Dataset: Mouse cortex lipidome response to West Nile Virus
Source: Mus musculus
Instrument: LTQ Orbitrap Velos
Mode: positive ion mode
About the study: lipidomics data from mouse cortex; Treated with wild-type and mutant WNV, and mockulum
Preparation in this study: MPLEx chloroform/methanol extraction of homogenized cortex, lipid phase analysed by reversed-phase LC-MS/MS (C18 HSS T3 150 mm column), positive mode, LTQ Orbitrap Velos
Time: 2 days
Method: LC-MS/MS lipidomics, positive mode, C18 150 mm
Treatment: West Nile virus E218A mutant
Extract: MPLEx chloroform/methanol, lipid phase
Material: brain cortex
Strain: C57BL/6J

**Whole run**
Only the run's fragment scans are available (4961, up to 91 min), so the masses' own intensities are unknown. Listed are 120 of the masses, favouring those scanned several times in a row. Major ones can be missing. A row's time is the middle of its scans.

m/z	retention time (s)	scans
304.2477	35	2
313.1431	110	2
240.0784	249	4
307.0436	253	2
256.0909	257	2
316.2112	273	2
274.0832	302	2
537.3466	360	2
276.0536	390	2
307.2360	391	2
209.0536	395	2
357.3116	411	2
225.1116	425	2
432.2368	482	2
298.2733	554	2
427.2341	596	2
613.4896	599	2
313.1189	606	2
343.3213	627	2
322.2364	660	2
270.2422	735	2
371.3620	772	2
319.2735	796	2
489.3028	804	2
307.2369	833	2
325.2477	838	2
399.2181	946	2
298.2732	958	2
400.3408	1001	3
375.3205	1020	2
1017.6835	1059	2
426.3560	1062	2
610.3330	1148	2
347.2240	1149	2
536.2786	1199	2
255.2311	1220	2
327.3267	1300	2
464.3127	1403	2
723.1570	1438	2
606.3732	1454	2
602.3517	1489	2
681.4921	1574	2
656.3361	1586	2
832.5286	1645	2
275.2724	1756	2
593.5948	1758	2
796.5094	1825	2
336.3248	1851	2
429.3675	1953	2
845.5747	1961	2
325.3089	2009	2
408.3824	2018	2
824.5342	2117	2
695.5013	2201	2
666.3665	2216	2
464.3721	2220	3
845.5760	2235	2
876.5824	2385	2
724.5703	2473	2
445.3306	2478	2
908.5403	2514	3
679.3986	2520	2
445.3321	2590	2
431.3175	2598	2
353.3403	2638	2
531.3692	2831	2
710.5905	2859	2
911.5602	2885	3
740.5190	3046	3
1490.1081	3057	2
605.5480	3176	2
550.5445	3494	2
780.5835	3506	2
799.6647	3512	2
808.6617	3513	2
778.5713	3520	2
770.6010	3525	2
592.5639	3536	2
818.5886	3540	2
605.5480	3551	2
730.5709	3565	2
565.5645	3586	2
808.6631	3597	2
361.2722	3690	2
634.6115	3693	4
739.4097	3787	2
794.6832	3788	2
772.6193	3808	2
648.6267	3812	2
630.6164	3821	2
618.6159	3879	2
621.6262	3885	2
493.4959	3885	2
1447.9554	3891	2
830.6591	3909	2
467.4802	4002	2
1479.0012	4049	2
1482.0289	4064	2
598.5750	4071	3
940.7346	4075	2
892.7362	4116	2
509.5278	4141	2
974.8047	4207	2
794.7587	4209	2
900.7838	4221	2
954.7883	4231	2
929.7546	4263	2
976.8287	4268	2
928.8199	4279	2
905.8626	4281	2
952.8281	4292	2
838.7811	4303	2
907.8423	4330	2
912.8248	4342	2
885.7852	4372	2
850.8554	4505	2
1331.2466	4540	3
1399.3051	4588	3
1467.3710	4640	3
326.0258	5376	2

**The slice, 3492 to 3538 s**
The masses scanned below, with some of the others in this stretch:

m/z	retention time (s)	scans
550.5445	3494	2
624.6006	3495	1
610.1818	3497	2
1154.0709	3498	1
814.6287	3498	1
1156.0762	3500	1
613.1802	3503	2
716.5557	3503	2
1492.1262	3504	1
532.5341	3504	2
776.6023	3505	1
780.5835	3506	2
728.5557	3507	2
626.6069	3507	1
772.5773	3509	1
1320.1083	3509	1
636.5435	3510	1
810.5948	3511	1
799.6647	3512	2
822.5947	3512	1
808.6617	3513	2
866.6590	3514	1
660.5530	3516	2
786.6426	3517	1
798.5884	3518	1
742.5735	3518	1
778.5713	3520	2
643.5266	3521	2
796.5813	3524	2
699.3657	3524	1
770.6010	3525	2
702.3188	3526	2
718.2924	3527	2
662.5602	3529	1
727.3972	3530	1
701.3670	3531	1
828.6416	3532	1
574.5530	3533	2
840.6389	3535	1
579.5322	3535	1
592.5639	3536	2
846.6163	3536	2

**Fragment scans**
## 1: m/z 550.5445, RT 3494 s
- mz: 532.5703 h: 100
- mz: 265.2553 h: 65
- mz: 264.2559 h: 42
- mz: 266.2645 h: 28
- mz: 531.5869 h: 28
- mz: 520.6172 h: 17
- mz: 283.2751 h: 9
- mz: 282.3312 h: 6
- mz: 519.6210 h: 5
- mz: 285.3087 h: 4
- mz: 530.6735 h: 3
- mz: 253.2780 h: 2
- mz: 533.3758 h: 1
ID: Ion formula C36H70NO2+; adduct and structure open. What was isolated is the M+2 isotope of that ion.

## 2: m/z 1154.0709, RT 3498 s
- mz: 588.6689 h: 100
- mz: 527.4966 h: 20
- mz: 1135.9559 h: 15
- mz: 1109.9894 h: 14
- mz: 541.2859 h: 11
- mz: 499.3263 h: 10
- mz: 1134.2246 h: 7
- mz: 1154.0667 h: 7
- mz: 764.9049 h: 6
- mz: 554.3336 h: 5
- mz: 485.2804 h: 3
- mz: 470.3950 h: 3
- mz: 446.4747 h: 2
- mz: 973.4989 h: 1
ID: Tentative composition C72H142N2NaO6+. Another ion of the same compound would help confirm this. Some main peaks are unassigned, so the spectrum may be mixed.

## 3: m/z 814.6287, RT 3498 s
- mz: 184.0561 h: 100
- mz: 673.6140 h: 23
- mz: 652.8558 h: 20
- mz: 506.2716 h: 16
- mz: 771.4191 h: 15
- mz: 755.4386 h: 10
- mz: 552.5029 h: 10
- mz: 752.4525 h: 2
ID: Tentative composition C46H89NO8P+.

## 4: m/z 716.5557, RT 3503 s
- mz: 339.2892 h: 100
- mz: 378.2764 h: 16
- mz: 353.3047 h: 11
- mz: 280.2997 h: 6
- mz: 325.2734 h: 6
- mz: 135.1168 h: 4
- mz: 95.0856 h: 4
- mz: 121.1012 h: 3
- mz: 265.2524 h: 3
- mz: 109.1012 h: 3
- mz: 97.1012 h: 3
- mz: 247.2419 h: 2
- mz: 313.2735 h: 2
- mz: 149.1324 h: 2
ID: Ion C40H79NO7P+, likely [M+H]+ of C40H78NO7P; structure open. Likely class: Glycerophospholipids.
Assigned peaks:
- m/z 280.2997 C19H38N+
- m/z 325.2734 C20H37O3+
- m/z 339.2892 C21H39O3+
- m/z 353.3047 C22H41O3+
- m/z 378.2764 C19H41NO4P+

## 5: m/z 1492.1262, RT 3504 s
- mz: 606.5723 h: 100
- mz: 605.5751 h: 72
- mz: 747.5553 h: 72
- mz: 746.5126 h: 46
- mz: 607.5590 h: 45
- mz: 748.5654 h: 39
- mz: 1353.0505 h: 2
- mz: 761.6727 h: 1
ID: Tentative composition C82H161N2O16P2+. Another ion of the same compound would help confirm this. Some main peaks are unassigned, so the spectrum may be mixed.

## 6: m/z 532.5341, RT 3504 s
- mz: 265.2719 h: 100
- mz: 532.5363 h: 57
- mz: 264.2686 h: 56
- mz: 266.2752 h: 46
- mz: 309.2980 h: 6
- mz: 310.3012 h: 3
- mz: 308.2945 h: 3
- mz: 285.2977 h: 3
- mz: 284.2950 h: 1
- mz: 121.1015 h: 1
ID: Tentative composition C36H68NO+. What was isolated is the M+2 isotope of that ion.

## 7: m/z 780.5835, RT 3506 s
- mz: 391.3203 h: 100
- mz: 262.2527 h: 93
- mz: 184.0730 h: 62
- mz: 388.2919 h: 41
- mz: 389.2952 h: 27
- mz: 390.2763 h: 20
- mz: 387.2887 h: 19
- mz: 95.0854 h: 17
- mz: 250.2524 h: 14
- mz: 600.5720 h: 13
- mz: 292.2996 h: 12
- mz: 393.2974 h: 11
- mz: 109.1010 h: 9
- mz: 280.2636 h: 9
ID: The ion is best explained as C45H83NO7P+.
Assigned peaks:
- m/z 95.0854 C7H11+
- m/z 109.1010 C8H13+
- m/z 184.0730 C5H15NO4P+
- m/z 250.2524 C17H32N+
- m/z 262.2527 C18H32N+
- m/z 280.2636 C18H34NO+
- m/z 292.2996 C20H38N+
- m/z 387.2887 C25H39O3+
- m/z 390.2763 C20H41NO4P+
- m/z 391.3203 C25H43O3+
- m/z 600.5720 C40H74NO2+ (loss of C5H9O5P)

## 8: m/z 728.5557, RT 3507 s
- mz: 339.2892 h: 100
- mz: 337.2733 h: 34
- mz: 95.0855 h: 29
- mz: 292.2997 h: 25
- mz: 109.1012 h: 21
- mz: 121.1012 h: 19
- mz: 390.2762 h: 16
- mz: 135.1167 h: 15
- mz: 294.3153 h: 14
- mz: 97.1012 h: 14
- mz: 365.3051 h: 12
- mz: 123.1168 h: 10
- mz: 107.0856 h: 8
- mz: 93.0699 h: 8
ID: Ion C41H79NO7P+, likely [M+H]+ of C41H78NO7P; structure open. Likely class: Glycerophospholipids.
Assigned peaks:
- m/z 93.0699 C7H9+
- m/z 95.0855 C7H11+
- m/z 97.1012 C7H13+
- m/z 107.0856 C8H11+
- m/z 109.1012 C8H13+
- m/z 121.1012 C9H13+
- m/z 123.1168 C9H15+
- m/z 135.1167 C10H15+
- m/z 292.2997 C20H38N+
- m/z 294.3153 C20H40N+
- m/z 337.2733 C21H37O3+
- m/z 339.2892 C21H39O3+
- m/z 365.3051 C23H41O3+
- m/z 390.2762 C20H41NO4P+

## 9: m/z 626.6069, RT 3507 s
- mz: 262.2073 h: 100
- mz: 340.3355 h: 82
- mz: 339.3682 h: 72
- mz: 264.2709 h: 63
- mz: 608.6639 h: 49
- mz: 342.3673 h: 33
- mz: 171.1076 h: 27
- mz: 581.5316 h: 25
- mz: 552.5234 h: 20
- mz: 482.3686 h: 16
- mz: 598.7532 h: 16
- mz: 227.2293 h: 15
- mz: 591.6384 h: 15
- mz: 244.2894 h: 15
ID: Tentative composition C39H80NO4+. A better scan would help confirm this.

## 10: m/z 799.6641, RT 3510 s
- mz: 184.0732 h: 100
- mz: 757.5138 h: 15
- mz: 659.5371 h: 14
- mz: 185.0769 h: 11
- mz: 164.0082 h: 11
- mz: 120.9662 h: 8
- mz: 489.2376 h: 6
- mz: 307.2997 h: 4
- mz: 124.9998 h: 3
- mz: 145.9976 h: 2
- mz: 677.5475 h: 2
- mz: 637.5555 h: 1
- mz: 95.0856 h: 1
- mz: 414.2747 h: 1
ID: [M+H]+ of SM 41:2;O2, C46H91N2O6P (rule-based lipid annotation).
Assigned peaks:
- m/z 184.0732 C5H15NO4P+
- m/z 307.2997 C21H39O+
- m/z 659.5371 C38H76O6P+ (loss of C8H16N2)

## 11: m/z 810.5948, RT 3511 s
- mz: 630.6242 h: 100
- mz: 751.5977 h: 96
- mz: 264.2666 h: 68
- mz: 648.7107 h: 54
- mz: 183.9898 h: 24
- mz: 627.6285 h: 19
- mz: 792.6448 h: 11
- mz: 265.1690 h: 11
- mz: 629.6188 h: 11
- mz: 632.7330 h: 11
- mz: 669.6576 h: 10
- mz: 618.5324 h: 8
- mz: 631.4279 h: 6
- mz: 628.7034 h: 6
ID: Tentative composition C46H85NO8P+. A better scan would help confirm this.

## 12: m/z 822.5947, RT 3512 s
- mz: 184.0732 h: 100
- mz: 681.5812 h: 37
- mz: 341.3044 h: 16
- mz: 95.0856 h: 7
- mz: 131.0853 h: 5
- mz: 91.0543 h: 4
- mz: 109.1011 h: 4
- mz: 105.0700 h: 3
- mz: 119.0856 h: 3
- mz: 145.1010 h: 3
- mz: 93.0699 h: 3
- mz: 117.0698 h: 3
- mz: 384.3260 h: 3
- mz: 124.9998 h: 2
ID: Tentative composition C47H85NO8P+. Likely class: Glycerophospholipids.
Assigned peaks:
- m/z 91.0543 C7H7+
- m/z 95.0856 C7H11+
- m/z 109.1011 C8H13+
- m/z 131.0853 C10H11+
- m/z 184.0732 C5H15NO4P+
- m/z 341.3044 C21H41O3+
- m/z 681.5812 C45H77O4+ (loss of C2H8NO4P)

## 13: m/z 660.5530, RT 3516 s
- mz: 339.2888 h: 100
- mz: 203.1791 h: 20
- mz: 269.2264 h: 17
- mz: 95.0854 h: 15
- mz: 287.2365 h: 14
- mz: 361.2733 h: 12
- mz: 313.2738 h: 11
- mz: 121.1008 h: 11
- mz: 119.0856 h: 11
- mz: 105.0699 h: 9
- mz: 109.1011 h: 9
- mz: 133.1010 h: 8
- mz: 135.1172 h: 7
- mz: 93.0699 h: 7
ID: Tentative composition C41H74NO5+.
Assigned peaks:
- m/z 93.0699 C7H9+
- m/z 95.0854 C7H11+
- m/z 105.0699 C8H9+
- m/z 109.1011 C8H13+
- m/z 119.0856 C9H11+
- m/z 121.1008 C9H13+
- m/z 133.1010 C10H13+
- m/z 135.1172 C10H15+
- m/z 203.1791 C15H23+
- m/z 269.2264 C20H29+
- m/z 287.2365 C20H31O+
- m/z 313.2738 C19H37O3+
- m/z 339.2888 C21H39O3+
- m/z 361.2733 C23H37O3+

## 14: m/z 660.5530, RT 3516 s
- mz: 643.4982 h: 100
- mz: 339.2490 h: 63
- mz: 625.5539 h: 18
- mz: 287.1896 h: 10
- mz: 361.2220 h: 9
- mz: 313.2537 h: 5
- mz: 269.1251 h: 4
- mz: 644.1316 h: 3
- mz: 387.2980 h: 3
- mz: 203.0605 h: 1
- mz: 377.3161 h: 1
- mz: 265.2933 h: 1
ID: Ion formula C41H74NO5+; adduct and structure open. A better scan would help confirm this. Some main peaks are unassigned, so the spectrum may be mixed.

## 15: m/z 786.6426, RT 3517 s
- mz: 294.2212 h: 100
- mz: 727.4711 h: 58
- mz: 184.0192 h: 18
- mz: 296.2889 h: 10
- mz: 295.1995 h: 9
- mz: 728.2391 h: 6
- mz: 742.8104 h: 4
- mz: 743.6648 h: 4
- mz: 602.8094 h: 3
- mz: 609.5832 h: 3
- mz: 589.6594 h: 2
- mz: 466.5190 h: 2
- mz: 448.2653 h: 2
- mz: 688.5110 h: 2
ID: A weak lead: HexCer 39:0;O4, C45H89NO10, [M+H-H2O]+.
Assigned peaks:
- m/z 294.2212 C21H28N+

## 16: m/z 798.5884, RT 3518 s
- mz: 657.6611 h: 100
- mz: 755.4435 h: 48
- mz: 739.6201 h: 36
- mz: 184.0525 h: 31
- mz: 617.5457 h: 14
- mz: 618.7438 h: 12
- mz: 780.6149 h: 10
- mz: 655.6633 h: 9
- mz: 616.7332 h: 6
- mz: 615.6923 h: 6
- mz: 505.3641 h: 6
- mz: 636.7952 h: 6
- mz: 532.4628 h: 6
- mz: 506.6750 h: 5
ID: Tentative composition C45H83NO8P+. What was isolated is the M+2 isotope of that ion.

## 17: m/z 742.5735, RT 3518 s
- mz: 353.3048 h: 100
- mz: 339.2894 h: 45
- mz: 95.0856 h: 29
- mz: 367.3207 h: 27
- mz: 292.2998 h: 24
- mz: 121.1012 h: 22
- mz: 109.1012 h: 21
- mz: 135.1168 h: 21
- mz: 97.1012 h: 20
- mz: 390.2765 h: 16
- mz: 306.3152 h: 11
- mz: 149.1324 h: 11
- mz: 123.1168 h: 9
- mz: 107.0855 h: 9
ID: Tentative composition C42H81NO7P+.
Assigned peaks:
- m/z 95.0856 C7H11+
- m/z 97.1012 C7H13+
- m/z 107.0855 C8H11+
- m/z 109.1012 C8H13+
- m/z 121.1012 C9H13+
- m/z 123.1168 C9H15+
- m/z 135.1168 C10H15+
- m/z 149.1324 C11H17+
- m/z 292.2998 C20H38N+
- m/z 306.3152 C21H40N+
- m/z 339.2894 C21H39O3+
- m/z 353.3048 C22H41O3+
- m/z 367.3207 C23H43O3+
- m/z 390.2765 C20H41NO4P+

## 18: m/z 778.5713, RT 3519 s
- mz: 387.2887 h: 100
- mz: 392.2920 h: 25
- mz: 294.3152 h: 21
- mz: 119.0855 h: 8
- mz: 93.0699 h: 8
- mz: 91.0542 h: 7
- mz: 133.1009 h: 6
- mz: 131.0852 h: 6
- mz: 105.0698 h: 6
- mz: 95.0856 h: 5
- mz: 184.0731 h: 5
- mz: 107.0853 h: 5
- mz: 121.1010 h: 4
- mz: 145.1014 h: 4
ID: Ion formula C45H81NO7P+; adduct and structure open. Likely class: Glycerophospholipids.
Assigned peaks:
- m/z 91.0542 C7H7+
- m/z 93.0699 C7H9+
- m/z 95.0856 C7H11+
- m/z 105.0698 C8H9+
- m/z 107.0853 C8H11+
- m/z 119.0855 C9H11+
- m/z 131.0852 C10H11+
- m/z 133.1009 C10H13+
- m/z 184.0731 C5H15NO4P+
- m/z 294.3152 C20H40N+
- m/z 387.2887 C25H39O3+
- m/z 392.2920 C20H43NO4P+

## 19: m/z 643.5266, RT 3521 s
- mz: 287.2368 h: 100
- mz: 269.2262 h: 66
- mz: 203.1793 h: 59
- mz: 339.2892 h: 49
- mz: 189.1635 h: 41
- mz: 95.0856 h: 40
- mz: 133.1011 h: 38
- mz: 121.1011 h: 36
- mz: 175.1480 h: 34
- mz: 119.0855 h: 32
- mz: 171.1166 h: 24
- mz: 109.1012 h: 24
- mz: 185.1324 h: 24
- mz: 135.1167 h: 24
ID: Ion C41H71O5+, likely [M+H]+ of C41H70O5; structure open. Likely class: Glycerolipids.
Assigned peaks:
- m/z 95.0856 C7H11+
- m/z 109.1012 C8H13+
- m/z 119.0855 C9H11+
- m/z 121.1011 C9H13+
- m/z 133.1011 C10H13+
- m/z 135.1167 C10H15+
- m/z 171.1166 C13H15+
- m/z 175.1480 C13H19+
- m/z 185.1324 C14H17+
- m/z 189.1635 C14H21+
- m/z 203.1793 C15H23+
- m/z 269.2262 C20H29+
- m/z 287.2368 C20H31O+
- m/z 339.2892 C21H39O3+

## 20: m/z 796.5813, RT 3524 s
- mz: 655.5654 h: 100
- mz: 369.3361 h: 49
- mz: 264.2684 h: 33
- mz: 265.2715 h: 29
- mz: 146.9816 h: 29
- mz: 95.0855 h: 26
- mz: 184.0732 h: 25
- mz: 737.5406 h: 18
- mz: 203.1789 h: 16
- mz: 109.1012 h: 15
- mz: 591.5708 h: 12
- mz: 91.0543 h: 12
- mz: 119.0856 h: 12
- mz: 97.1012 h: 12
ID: Ion formula C45H83NO8P+; adduct and structure open. Likely class: Glycerophospholipids.
Assigned peaks:
- m/z 91.0543 C7H7+
- m/z 95.0855 C7H11+
- m/z 97.1012 C7H13+
- m/z 109.1012 C8H13+
- m/z 119.0856 C9H11+
- m/z 184.0732 C5H15NO4P+
- m/z 203.1789 C15H23+
- m/z 264.2684 C18H34N+
- m/z 369.3361 C23H45O3+
- m/z 591.5708 C39H75O3+
- m/z 655.5654 C43H75O4+ (loss of C2H8NO4P)

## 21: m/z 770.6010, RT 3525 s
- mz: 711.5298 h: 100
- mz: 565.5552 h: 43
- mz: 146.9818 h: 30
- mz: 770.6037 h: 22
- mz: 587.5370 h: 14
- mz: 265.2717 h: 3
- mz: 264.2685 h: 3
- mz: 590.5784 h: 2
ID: Ion C42H86NNaO7P+, likely [M+Na]+ of C42H86NO7P; structure open. Likely class: Glycerophospholipids.
Assigned peaks:
- m/z 146.9818 C2H5NaO4P+
- m/z 565.5552 C37H73O3+
- m/z 711.5298 C39H77NaO7P+ (loss of C3H9N)
- m/z 770.6037 C42H86NNaO7P+ (precursor)

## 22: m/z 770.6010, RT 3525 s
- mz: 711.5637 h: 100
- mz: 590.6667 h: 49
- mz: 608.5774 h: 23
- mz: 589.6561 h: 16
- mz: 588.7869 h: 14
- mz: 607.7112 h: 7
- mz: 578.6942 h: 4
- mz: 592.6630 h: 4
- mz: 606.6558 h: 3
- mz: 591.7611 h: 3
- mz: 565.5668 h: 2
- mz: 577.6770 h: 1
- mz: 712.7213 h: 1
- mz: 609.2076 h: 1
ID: Ion formula C42H86NNaO7P+; adduct and structure open. A better scan would help confirm this.

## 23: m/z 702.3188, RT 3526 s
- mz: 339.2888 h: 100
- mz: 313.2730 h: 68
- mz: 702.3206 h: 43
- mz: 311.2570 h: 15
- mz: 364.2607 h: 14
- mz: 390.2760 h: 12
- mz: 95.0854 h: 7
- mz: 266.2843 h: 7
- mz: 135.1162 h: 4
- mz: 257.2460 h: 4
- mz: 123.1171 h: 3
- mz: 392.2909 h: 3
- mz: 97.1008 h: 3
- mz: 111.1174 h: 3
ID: Formula candidates: C39H45FN3O8+ 0.84. If right, neutral C39H44FN3O8, [M+H]+. If C39H45FN3O8+: fragment formulas: 311.2570 C19H35O3+, 135.1162 C10H15+, 95.0854 C7H11+. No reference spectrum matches.

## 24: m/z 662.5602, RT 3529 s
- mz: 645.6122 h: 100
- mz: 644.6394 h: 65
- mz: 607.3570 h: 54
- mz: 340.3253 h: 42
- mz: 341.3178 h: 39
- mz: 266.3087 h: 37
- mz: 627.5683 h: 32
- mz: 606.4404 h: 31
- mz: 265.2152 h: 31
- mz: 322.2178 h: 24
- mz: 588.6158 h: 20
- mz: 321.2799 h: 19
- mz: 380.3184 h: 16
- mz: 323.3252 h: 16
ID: Ion formula C41H74NO5+; adduct and structure open. What was isolated is the M+2 isotope of that ion.

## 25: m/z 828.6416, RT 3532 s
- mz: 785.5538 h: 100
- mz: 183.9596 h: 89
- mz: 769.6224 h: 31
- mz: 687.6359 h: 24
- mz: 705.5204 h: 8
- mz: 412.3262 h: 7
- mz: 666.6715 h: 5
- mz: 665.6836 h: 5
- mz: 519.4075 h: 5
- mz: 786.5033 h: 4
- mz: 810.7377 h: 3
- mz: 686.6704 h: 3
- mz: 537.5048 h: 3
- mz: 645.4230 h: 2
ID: Tentative composition C47H91NO8P+. A better scan would help confirm this. Some main peaks are unassigned, so the spectrum may be mixed.

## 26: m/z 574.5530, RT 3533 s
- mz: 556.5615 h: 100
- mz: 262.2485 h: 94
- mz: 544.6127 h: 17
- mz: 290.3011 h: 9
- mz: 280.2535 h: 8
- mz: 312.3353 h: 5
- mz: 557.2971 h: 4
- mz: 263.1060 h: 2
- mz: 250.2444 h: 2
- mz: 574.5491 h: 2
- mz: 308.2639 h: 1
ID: Ion formula C38H72NO2+; adduct and structure open. A better scan would help confirm this. Some main peaks are unassigned, so the spectrum may be mixed.

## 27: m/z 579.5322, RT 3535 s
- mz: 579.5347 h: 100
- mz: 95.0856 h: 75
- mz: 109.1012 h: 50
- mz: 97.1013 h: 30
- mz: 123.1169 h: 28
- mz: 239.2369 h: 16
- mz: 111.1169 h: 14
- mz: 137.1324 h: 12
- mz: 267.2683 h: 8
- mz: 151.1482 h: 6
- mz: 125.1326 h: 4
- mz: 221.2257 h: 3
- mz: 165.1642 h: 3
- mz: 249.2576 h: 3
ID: Tentative composition C37H71O4+.
Assigned peaks:
- m/z 95.0856 C7H11+
- m/z 97.1013 C7H13+
- m/z 109.1012 C8H13+
- m/z 111.1169 C8H15+
- m/z 123.1169 C9H15+
- m/z 125.1326 C9H17+
- m/z 137.1324 C10H17+
- m/z 151.1482 C11H19+
- m/z 165.1642 C12H21+
- m/z 221.2257 C16H29+
- m/z 239.2369 C16H31O+
- m/z 267.2683 C18H35O+
- m/z 579.5347 C37H71O4+ (precursor)

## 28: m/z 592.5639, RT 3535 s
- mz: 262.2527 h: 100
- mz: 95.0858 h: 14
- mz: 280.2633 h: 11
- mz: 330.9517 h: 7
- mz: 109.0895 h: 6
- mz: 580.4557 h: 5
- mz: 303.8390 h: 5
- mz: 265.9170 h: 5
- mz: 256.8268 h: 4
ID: A weak lead: Cer 38:2;O2, C38H73NO3, [M+H]+.
Assigned peaks:
- m/z 95.0858 C7H11+
- m/z 262.2527 C18H32N+
- m/z 280.2633 C18H34NO+

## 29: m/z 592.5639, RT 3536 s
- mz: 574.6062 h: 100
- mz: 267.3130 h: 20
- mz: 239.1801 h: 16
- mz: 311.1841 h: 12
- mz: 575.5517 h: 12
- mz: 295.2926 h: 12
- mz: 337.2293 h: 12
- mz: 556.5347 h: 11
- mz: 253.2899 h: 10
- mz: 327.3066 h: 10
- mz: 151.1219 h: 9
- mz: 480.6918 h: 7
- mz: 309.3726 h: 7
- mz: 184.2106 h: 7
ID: Ion formula C38H74NO3+; adduct and structure open. A better scan would help confirm this. Some main peaks are unassigned, so the spectrum may be mixed.

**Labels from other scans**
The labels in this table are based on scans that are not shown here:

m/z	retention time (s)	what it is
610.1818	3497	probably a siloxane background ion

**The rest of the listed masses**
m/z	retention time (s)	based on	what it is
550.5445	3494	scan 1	perhaps an isotope peak of C36H70NO2+
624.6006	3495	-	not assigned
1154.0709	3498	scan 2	tentatively C72H142N2NaO6+ (the spectrum may be mixed)
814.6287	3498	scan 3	tentatively C46H89NO8P+
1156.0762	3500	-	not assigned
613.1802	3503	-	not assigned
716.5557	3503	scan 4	probably C40H78NO7P [M+H]+
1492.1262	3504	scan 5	tentatively C82H161N2O16P2+ (the spectrum may be mixed)
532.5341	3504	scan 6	perhaps an isotope peak of C36H68NO+
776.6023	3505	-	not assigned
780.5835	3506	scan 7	C45H83NO7P+
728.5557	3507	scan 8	probably C41H78NO7P [M+H]+
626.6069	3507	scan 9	tentatively C39H80NO4+
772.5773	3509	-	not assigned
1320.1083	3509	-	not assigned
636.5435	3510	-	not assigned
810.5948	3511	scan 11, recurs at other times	tentatively C46H85NO8P+ (perhaps background, or a peak's tail)
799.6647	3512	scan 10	SM 41:2;O2, C46H91N2O6P [M+H]+
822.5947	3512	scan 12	tentatively C47H85NO8P+
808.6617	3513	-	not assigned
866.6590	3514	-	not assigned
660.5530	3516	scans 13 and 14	tentatively C41H74NO5+
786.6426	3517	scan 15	tentatively HexCer 39:0;O4, C45H89NO10 [M+H-H2O]+
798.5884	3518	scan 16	perhaps an isotope peak of C45H83NO8P+
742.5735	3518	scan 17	tentatively C42H81NO7P+
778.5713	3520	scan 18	C45H81NO7P+
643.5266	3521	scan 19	probably C41H70O5 [M+H]+
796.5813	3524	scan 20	C45H83NO8P+
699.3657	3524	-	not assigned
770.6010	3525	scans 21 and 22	probably C42H86NO7P [M+Na]+
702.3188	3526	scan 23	not assigned
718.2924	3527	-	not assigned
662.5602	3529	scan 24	perhaps an isotope peak of C41H74NO5+
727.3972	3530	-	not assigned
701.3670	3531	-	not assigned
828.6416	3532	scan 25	tentatively C47H91NO8P+ (the spectrum may be mixed)
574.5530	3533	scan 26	probably C38H72NO2+ (the spectrum may be mixed)
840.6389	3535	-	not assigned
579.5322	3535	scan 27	tentatively C37H71O4+
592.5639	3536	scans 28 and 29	tentatively Cer 38:2;O2, C38H73NO3 [M+H]+
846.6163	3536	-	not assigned